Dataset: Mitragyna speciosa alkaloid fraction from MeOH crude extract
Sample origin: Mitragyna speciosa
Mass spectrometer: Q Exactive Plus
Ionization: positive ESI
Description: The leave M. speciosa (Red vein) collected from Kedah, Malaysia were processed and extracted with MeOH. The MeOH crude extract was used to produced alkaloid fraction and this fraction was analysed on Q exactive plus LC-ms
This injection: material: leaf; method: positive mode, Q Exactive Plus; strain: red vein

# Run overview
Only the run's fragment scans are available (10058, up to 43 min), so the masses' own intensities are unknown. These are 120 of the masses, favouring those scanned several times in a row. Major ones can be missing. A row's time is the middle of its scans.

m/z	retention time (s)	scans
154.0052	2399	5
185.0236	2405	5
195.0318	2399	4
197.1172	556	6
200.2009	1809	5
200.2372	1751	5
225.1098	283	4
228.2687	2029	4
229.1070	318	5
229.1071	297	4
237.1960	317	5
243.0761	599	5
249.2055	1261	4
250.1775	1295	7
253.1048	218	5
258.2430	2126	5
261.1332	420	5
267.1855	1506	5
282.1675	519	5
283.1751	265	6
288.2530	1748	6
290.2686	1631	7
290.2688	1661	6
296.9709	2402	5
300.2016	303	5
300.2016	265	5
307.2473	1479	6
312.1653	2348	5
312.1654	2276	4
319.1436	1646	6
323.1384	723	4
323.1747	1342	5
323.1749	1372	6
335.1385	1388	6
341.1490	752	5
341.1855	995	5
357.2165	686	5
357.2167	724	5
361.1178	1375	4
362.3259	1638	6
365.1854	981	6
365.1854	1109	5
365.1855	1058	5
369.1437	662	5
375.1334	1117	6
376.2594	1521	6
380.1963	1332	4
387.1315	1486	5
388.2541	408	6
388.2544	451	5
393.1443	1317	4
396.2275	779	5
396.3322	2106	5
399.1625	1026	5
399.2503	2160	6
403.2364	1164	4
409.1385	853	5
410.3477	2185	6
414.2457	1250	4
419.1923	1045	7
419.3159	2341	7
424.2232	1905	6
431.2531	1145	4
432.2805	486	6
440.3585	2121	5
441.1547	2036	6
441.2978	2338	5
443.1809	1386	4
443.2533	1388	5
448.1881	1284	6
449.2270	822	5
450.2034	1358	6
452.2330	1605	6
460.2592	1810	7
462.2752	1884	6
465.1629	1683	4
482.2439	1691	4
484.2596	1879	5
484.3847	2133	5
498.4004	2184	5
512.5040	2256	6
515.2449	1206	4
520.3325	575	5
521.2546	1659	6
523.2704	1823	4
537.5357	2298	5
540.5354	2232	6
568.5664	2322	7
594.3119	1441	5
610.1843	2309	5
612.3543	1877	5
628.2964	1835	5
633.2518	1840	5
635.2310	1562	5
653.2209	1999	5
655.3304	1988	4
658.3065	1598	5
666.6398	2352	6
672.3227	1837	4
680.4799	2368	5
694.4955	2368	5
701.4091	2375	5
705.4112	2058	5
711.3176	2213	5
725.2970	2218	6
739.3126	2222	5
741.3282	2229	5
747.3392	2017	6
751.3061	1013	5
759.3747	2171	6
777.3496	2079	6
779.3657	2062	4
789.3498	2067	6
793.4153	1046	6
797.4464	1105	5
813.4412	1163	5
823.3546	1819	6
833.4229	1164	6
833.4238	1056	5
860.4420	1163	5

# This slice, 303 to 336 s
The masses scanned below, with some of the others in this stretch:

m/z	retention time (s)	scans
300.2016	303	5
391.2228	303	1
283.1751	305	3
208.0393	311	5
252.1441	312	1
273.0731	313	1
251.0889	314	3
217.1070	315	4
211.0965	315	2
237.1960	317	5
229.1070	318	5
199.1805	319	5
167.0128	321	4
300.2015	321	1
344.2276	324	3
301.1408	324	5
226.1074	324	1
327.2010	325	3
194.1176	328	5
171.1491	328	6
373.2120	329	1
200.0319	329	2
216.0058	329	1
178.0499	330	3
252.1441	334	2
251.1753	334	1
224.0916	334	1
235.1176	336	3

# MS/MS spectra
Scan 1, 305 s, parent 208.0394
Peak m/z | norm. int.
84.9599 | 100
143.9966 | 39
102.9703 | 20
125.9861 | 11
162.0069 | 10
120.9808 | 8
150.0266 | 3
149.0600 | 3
Reads as calcium adduct ion (CaC7H10N3O2+).

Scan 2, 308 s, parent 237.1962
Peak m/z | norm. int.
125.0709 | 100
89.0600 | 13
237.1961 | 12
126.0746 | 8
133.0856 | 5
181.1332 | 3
Ion C14H25N2O+, likely [M+H]+ of C14H24N2O; structure open.
Fragment ions:
  125.0709 = C6H9N2O+
  237.1961 = precursor

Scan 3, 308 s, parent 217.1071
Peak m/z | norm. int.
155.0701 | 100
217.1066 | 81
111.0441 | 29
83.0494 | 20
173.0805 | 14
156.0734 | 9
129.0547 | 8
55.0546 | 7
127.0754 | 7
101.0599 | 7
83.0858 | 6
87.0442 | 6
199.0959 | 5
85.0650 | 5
Ion formula C10H17O5+; adduct and structure open.
Fragment ions:
  55.0546 = C4H7+
  83.0494 = C5H7O+
  83.0858 = C6H11+
  85.0650 = C5H9O+
  87.0442 = C4H7O2+
  101.0599 = C5H9O2+
  111.0441 = C6H7O2+
  127.0754 = C7H11O2+ loss of C3H6O3
  129.0547 = C6H9O3+ loss of C4H8O2
  155.0701 = C8H11O3+ loss of C2H6O2
  173.0805 = C8H13O4+ loss of C2H4O
  199.0959 = C10H15O4+ loss of H2O
  217.1066 = precursor

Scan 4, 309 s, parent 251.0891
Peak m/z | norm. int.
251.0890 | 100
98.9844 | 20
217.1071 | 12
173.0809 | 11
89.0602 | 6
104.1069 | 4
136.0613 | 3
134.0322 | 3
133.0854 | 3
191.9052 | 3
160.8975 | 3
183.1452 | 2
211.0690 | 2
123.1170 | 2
Ion C11H16NaO5+, likely [M+Na]+ of C11H16O5; structure open. This ion alone may not settle the call.
Fragment ions:
  89.0602 = C4H9O2+
  123.1170 = C9H15+
  133.0854 = C6H13O3+
  173.0809 = C8H13O4+ loss of C3H3NaO
  251.0890 = precursor

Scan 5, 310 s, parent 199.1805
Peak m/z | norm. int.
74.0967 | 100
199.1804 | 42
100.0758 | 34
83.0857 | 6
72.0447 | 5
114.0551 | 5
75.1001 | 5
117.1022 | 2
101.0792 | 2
Ion C11H23N2O+, likely [M+H]+ of C11H22N2O; structure open. Class: Organic carbonic acids and derivatives.
Structure candidates for C11H22N2O [M+H]+, most likely first:
  20% 3-cyclohexyl-1,1-diethylurea, CCN(CC)C(=O)NC1CCCCC1
  80% other
Fragment ions:
  72.0447 = C3H6NO+
  74.0967 = C4H12N+
  83.0857 = C6H11+
  100.0758 = C5H10NO+ loss of C6H13N
  199.1804 = precursor

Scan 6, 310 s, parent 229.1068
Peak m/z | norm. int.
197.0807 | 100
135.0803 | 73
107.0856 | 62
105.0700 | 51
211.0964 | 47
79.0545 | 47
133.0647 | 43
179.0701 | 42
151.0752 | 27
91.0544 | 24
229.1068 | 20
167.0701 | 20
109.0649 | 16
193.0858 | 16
Appears at about the same time as scan 4, and together they fit one molecule, C11H16O5, as [M+Na]+ there and [M+H]+ here. That would make the ion C11H17O5+.
Fragment ions:
  79.0545 = C6H7+
  91.0544 = C7H7+
  105.0700 = C8H9+
  107.0856 = C8H11+
  109.0649 = C7H9O+
  133.0647 = C9H9O+
  135.0803 = C9H11O+ loss of C2H6O4
  151.0752 = C9H11O2+ loss of C2H6O3
  167.0701 = C9H11O3+ loss of C2H6O2
  179.0701 = C10H11O3+
  193.0858 = C11H13O3+ loss of 2 H2O
  197.0807 = C10H13O4+ loss of CH4O
  211.0964 = C11H15O4+ loss of H2O
  229.1068 = precursor

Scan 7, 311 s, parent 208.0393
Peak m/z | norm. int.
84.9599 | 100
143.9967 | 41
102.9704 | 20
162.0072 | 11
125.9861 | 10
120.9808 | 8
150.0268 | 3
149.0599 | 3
Reads as calcium adduct ion (CaC7H10N3O2+).

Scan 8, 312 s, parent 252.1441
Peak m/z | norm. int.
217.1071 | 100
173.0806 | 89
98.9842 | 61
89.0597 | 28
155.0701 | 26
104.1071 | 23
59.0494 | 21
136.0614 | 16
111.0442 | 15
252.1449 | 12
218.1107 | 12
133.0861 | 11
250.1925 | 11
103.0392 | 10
Best ion formula, uncertain: C10H22NO6+. The call may need more than this one scan.
Fragment ions:
  59.0494 = C3H7O+
  89.0597 = C4H9O2+
  103.0392 = C4H7O3+
  111.0442 = C6H7O2+
  133.0861 = C6H13O3+
  155.0701 = C8H11O3+
  173.0806 = C8H13O4+
  217.1071 = C10H17O5+ loss of H2O + NH3
  252.1449 = precursor

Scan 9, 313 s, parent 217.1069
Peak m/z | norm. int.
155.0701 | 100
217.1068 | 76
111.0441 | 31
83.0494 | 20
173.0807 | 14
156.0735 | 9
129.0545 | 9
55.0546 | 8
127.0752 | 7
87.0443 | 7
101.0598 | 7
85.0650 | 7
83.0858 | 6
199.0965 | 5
Ion formula C10H17O5+; adduct and structure open.
Fragment ions:
  55.0546 = C4H7+
  83.0494 = C5H7O+
  83.0858 = C6H11+
  85.0650 = C5H9O+
  87.0443 = C4H7O2+
  101.0598 = C5H9O2+
  111.0441 = C6H7O2+
  127.0752 = C7H11O2+ loss of C3H6O3
  129.0545 = C6H9O3+ loss of C4H8O2
  155.0701 = C8H11O3+ loss of C2H6O2
  173.0807 = C8H13O4+ loss of C2H4O
  199.0965 = C10H15O4+ loss of H2O
  217.1068 = precursor

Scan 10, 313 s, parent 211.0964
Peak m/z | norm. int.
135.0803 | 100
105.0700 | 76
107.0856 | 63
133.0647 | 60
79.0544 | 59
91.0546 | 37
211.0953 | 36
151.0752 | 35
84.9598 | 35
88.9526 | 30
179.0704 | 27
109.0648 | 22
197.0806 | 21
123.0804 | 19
Ion formula C11H15O4+; adduct and structure open.
Fragment ions:
  79.0544 = C6H7+
  91.0546 = C7H7+
  105.0700 = C8H9+
  107.0856 = C8H11+
  109.0648 = C7H9O+
  123.0804 = C8H11O+ loss of C3H4O3
  133.0647 = C9H9O+ loss of C2H6O3
  135.0803 = C9H11O+ loss of C2H4O3
  151.0752 = C9H11O2+ loss of C2H4O2
  179.0704 = C10H11O3+ loss of CH4O
  197.0806 = C10H13O4+ loss of CH2
  211.0953 = precursor

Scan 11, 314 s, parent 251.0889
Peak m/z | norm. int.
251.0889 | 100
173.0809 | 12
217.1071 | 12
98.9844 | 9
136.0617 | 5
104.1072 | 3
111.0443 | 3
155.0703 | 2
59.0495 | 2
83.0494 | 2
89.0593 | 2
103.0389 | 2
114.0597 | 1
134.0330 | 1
Ion C11H16NaO5+, likely [M+Na]+ of C11H16O5; structure open. This ion alone may not settle the call.
Fragment ions:
  59.0495 = C3H7O+
  83.0494 = C5H7O+
  89.0593 = C4H9O2+
  103.0389 = C4H7O3+
  111.0443 = C6H7O2+
  155.0703 = C8H11O3+ loss of C3H5NaO2
  173.0809 = C8H13O4+ loss of C3H3NaO
  251.0889 = precursor

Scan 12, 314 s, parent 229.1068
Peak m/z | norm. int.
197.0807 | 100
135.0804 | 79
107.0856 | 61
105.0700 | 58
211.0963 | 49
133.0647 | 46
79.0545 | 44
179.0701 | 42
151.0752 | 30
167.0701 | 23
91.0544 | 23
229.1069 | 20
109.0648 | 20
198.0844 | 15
Elutes with scan 4, and together they fit one molecule, C11H16O5, as [M+Na]+ there and [M+H]+ here. That would make the ion C11H17O5+.
Fragment ions:
  79.0545 = C6H7+
  91.0544 = C7H7+
  105.0700 = C8H9+
  107.0856 = C8H11+
  109.0648 = C7H9O+
  133.0647 = C9H9O+
  135.0804 = C9H11O+ loss of C2H6O4
  151.0752 = C9H11O2+ loss of C2H6O3
  167.0701 = C9H11O3+ loss of C2H6O2
  179.0701 = C10H11O3+
  197.0807 = C10H13O4+ loss of CH4O
  211.0963 = C11H15O4+ loss of H2O
  229.1069 = precursor

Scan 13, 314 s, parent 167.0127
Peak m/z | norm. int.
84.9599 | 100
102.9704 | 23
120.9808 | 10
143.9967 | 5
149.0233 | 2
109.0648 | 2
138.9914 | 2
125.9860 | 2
Likely inorganic or metal-containing ion.

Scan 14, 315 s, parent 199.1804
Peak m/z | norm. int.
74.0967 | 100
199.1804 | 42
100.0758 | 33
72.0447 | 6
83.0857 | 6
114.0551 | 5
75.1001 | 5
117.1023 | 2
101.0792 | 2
Ion C11H23N2O+, likely [M+H]+ of C11H22N2O; structure open. Class: Organic carbonic acids and derivatives.
Structure candidates for C11H22N2O [M+H]+, most likely first:
  20% 3-cyclohexyl-1,1-diethylurea, CCN(CC)C(=O)NC1CCCCC1
  80% other
Fragment ions:
  72.0447 = C3H6NO+
  74.0967 = C4H12N+
  83.0857 = C6H11+
  100.0758 = C5H10NO+ loss of C6H13N
  199.1804 = precursor

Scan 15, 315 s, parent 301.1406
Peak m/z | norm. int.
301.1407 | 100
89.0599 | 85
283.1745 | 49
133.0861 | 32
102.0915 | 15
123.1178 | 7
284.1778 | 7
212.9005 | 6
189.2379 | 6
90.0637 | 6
Fragments with one fitting formula: 123.1178 C9H15+, 89.0599 C4H9O2+. Possible markers: 89.0599 (polyethylene glycol unit).

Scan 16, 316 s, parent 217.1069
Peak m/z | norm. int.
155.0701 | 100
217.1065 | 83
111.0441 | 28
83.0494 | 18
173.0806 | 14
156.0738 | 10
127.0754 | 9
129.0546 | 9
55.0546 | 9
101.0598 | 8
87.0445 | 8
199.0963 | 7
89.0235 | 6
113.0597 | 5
Ion formula C10H17O5+; adduct and structure open.
Fragment ions:
  55.0546 = C4H7+
  83.0494 = C5H7O+
  87.0445 = C4H7O2+
  89.0235 = C3H5O3+
  101.0598 = C5H9O2+
  111.0441 = C6H7O2+
  113.0597 = C6H9O2+
  127.0754 = C7H11O2+ loss of C3H6O3
  129.0546 = C6H9O3+ loss of C4H8O2
  155.0701 = C8H11O3+ loss of C2H6O2
  173.0806 = C8H13O4+ loss of C2H4O
  199.0963 = C10H15O4+ loss of H2O
  217.1065 = precursor

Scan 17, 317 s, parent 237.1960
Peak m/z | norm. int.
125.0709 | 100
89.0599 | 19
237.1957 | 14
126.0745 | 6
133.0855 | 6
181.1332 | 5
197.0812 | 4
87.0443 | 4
Ion C14H25N2O+, likely [M+H]+ of C14H24N2O; structure open.
Fragment ions:
  125.0709 = C6H9N2O+
  181.1332 = C10H17N2O+ loss of C4H8
  237.1957 = precursor

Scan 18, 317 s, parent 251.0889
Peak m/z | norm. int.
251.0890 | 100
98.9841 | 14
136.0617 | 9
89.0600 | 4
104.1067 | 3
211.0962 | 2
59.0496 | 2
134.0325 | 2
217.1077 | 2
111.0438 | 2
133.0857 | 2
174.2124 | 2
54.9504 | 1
Ion C11H16NaO5+, likely [M+Na]+ of C11H16O5; structure open. This ion alone may not settle the call.
Fragment ions:
  59.0496 = C3H7O+
  89.0600 = C4H9O2+
  111.0438 = C6H7O2+
  133.0857 = C6H13O3+
  211.0962 = C11H15O4+ loss of HNaO
  251.0890 = precursor

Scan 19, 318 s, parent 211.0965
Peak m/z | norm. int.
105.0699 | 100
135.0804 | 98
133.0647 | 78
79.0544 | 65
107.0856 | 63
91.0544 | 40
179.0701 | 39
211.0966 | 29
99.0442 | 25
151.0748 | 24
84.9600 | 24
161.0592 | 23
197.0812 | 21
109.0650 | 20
Ion formula C11H15O4+; adduct and structure open.
Fragment ions:
  79.0544 = C6H7+
  91.0544 = C7H7+
  99.0442 = C5H7O2+
  105.0699 = C8H9+
  107.0856 = C8H11+
  109.0650 = C7H9O+
  133.0647 = C9H9O+ loss of C2H6O3
  135.0804 = C9H11O+ loss of C2H4O3
  151.0748 = C9H11O2+ loss of C2H4O2
  161.0592 = C10H9O2+
  179.0701 = C10H11O3+ loss of CH4O
  197.0812 = C10H13O4+ loss of CH2
  211.0966 = precursor

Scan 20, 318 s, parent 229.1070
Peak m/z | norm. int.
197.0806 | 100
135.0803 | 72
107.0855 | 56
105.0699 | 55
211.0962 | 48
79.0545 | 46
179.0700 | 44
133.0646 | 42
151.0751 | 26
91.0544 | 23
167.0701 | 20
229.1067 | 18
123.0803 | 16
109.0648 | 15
Comes out with scan 4, and together they fit one molecule, C11H16O5, as [M+Na]+ there and [M+H]+ here. The ion is then C11H17O5+.
Fragment ions:
  79.0545 = C6H7+
  91.0544 = C7H7+
  105.0699 = C8H9+
  107.0855 = C8H11+
  109.0648 = C7H9O+
  123.0803 = C8H11O+
  133.0646 = C9H9O+
  135.0803 = C9H11O+ loss of C2H6O4
  151.0751 = C9H11O2+ loss of C2H6O3
  167.0701 = C9H11O3+ loss of C2H6O2
  179.0700 = C10H11O3+
  197.0806 = C10H13O4+ loss of CH4O
  211.0962 = C11H15O4+ loss of H2O
  229.1067 = precursor

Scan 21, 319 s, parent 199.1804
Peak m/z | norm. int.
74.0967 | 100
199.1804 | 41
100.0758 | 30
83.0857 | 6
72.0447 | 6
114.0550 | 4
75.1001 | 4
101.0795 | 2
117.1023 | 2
Ion C11H23N2O+, likely [M+H]+ of C11H22N2O; structure open. Class: Organic carbonic acids and derivatives.
Structure candidates for C11H22N2O [M+H]+, most likely first:
  20% 3-cyclohexyl-1,1-diethylurea, CCN(CC)C(=O)NC1CCCCC1
  80% other
Fragment ions:
  72.0447 = C3H6NO+
  74.0967 = C4H12N+
  83.0857 = C6H11+
  100.0758 = C5H10NO+ loss of C6H13N
  199.1804 = precursor

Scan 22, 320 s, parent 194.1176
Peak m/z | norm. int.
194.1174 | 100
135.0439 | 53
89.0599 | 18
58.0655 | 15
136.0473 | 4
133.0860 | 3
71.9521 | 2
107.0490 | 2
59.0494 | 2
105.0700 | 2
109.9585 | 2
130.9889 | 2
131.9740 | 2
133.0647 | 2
Ion formula C11H16NO2+; adduct and structure open.
Structure candidates for C11H16NO2 [M]+, most likely first:
  15% (4-carboxyphenyl)methyl-trimethylazanium, C[N+](C)(C)Cc1ccc(C(=O)O)cc1
  85% other
Fragment ions:
  58.0655 = C3H8N+
  107.0490 = C7H7O+ loss of C4H9NO
  135.0439 = C8H7O2+ loss of C3H9N
  194.1174 = precursor

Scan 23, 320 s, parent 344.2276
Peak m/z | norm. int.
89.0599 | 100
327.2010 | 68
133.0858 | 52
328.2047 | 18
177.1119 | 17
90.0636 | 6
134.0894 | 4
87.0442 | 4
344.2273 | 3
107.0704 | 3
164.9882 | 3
heptaethylene glycol, OCCOCCOCCOCCOCCOCCOCCO; C14H30O8, [M+NH4]+. No standard was run. Class: Organooxygen compounds.
Structure candidates for C14H30O8 [M+NH4]+, most likely first:
  96% heptaethylene glycol, OCCOCCOCCOCCOCCOCCOCCO
  4% other
Fragment ions:
  89.0599 = C4H9O2+
  133.0858 = C6H13O3+
  177.1119 = C8H17O4+
  327.2010 = C14H31O8+ loss of NH3
  344.2273 = precursor

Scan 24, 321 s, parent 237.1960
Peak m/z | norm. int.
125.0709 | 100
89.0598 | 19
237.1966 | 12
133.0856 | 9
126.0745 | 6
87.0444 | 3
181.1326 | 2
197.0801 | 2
Ion C14H25N2O+, likely [M+H]+ of C14H24N2O; structure open.
Fragment ions:
  125.0709 = C6H9N2O+
  237.1966 = precursor

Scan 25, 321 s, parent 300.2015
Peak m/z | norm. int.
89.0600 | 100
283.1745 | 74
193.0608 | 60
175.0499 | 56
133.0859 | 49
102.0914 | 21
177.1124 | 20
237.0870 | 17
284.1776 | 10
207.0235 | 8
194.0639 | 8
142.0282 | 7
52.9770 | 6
Best ion formula, uncertain: C12H30NO7+.
Fragment ions:
  89.0600 = C4H9O2+
  133.0859 = C6H13O3+
  283.1745 = C12H27O7+ loss of NH3

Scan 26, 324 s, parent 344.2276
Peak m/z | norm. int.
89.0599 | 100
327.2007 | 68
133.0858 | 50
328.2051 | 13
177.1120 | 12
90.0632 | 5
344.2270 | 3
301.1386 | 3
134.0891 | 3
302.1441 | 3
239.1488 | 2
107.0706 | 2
heptaethylene glycol, OCCOCCOCCOCCOCCOCCOCCO; C14H30O8, [M+NH4]+. No standard was run. Class: Organooxygen compounds.
Structure candidates for C14H30O8 [M+NH4]+, most likely first:
  96% heptaethylene glycol, OCCOCCOCCOCCOCCOCCOCCO
  4% other
Fragment ions:
  89.0599 = C4H9O2+
  133.0858 = C6H13O3+
  177.1120 = C8H17O4+
  327.2007 = C14H31O8+ loss of NH3
  344.2270 = precursor

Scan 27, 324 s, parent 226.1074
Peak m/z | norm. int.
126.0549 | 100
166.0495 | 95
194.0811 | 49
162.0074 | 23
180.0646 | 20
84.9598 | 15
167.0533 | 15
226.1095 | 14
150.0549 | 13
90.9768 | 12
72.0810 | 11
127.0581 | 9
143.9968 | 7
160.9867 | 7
Ion C11H16NO4+, likely [M+H]+ of C11H15NO4; structure open.
Fragment ions:
  72.0810 = C4H10N+
  126.0549 = C6H8NO2+
  150.0549 = C8H8NO2+ loss of C3H8O2
  166.0495 = C8H8NO3+ loss of C3H8O
  180.0646 = C9H10NO3+ loss of C2H6O
  194.0811 = C10H12NO3+ loss of CH4O
  226.1095 = precursor

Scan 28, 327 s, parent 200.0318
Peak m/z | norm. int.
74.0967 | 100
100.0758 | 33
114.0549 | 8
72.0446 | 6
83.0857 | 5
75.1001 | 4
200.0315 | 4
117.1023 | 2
Ion formula C9H7NNaO3+; adduct and structure open. This ion alone may not settle the call. Some main peaks are unassigned, so the spectrum may be mixed.

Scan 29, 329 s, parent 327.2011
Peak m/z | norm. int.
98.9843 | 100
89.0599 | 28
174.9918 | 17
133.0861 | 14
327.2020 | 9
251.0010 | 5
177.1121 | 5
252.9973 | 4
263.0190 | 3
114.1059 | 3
Ion formula C14H31O8+; adduct and structure open. This ion alone may not settle the call. Some main peaks are unassigned, so the spectrum may be mixed.

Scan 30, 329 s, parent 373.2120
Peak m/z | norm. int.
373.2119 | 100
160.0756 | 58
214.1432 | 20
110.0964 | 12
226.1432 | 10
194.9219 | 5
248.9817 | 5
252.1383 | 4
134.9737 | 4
Ion C21H29N2O4+, likely [M+H]+ of C21H28N2O4; structure open. Class: Corynanthean-type alkaloids.
Fragment ions:
  110.0964 = C7H12N+
  160.0756 = C10H10NO+
  214.1432 = C11H20NO3+
  226.1432 = C12H20NO3+
  252.1383 = C17H18NO+
  373.2119 = precursor

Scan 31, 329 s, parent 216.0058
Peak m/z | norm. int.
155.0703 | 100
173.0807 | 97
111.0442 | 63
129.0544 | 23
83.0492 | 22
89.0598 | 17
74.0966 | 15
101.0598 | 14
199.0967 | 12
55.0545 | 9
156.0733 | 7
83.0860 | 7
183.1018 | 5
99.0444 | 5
Ion formula C9H7KNO3+; adduct and structure open. This ion alone may not settle the call. Some main peaks are unassigned, so the spectrum may be mixed.

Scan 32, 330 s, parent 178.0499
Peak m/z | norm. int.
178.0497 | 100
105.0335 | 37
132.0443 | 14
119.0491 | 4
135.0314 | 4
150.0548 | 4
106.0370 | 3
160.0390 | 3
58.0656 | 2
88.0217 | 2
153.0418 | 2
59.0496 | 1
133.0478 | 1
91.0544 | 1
Ion formula C9H8NO3+; adduct and structure open.
Fragment ions:
  105.0335 = C7H5O+ loss of C2H3NO2
  119.0491 = C8H7O+ loss of CHNO2
  132.0443 = C8H6NO+ loss of CH2O2
  135.0314 = C7H5NO2+•
  150.0548 = C8H8NO2+ loss of CO
  160.0390 = C9H6NO2+ loss of H2O
  178.0497 = precursor

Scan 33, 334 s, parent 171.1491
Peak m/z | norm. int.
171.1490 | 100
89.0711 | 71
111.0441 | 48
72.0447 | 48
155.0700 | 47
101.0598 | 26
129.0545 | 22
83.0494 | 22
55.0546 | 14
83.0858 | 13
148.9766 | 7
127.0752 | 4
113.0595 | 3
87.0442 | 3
Ion C9H19N2O+, likely [M+H]+ of C9H18N2O; structure open.
Fragment ions:
  55.0546 = C4H7+
  72.0447 = C3H6NO+ loss of C6H13N
  83.0494 = C5H7O+ loss of C4H12N2
  83.0858 = C6H11+ loss of C3H8N2O
  89.0711 = C3H9N2O+ loss of C6H10
  171.1490 = precursor

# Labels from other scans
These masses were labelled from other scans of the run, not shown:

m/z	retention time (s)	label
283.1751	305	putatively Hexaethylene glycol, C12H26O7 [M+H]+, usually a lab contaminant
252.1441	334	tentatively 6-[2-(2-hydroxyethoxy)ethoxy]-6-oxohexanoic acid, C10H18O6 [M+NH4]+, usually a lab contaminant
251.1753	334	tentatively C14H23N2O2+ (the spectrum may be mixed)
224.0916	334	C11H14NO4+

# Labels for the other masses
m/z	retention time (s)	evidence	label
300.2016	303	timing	probably [M+NH4]+ of the molecule that gives 283.1751 (putatively Hexaethylene glycol), usually a lab contaminant
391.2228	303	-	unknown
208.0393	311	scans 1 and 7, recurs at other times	probably a calcium adduct ion (perhaps background, or a peak's tail)
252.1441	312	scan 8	tentatively C10H22NO6+
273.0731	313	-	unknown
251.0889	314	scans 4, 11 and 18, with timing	probably [M+Na]+ of the molecule that gives 229.1070 (C11H16O5)
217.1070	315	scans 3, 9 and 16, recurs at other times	C10H17O5+ (perhaps background, or a peak's tail)
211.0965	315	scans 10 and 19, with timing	probably [M+H-H2O]+ of the molecule that gives 229.1070 (C11H16O5)
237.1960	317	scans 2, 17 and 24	probably C14H24N2O [M+H]+
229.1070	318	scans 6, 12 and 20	probably C11H16O5 [M+H]+
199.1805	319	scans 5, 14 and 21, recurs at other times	probably C11H22N2O [M+H]+ (perhaps background, or a peak's tail)
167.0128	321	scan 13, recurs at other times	probably an inorganic or metal-containing ion (perhaps background, or a peak's tail)
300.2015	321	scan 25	tentatively C12H30NO7+
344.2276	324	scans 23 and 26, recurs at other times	heptaethylene glycol, C14H30O8 [M+NH4]+, usually a lab contaminant (perhaps background, or a peak's tail)
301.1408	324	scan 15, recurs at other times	unknown (perhaps background, or a peak's tail)
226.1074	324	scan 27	probably C11H15NO4 [M+H]+
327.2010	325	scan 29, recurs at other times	probably C14H31O8+ (the spectrum may be mixed) (perhaps background, or a peak's tail)
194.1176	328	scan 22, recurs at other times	C11H16NO2+ (perhaps background, or a peak's tail)
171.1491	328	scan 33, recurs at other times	probably C9H18N2O [M+H]+ (perhaps background, or a peak's tail)
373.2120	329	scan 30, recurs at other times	probably C21H28N2O4 [M+H]+ (perhaps background, or a peak's tail)
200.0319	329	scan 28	probably C9H7NNaO3+ (the spectrum may be mixed)
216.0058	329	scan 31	probably C9H7KNO3+ (the spectrum may be mixed)
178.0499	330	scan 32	C9H8NO3+
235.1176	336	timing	probably [M+H]+ of the molecule that gives 252.1441 (C10H18O6), usually a lab contaminant

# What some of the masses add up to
- At 305 s, 2 masses probably come from one molecule, putatively Hexaethylene glycol (C12H26O7), usually a lab contaminant: 283.1751 [M+H]+ and 300.2016 [M+NH4]+.
- At 318 s, 3 masses probably come from one molecule, C11H16O5: 229.1070 [M+H]+, 251.0889 [M+Na]+ and 211.0965 [M+H-H2O]+.
- At 334 s, 2 masses probably come from one molecule, tentatively 6-[2-(2-hydroxyethoxy)ethoxy]-6-oxohexanoic acid (C10H18O6), usually a lab contaminant: 252.1441 [M+NH4]+ and 235.1176 [M+H]+.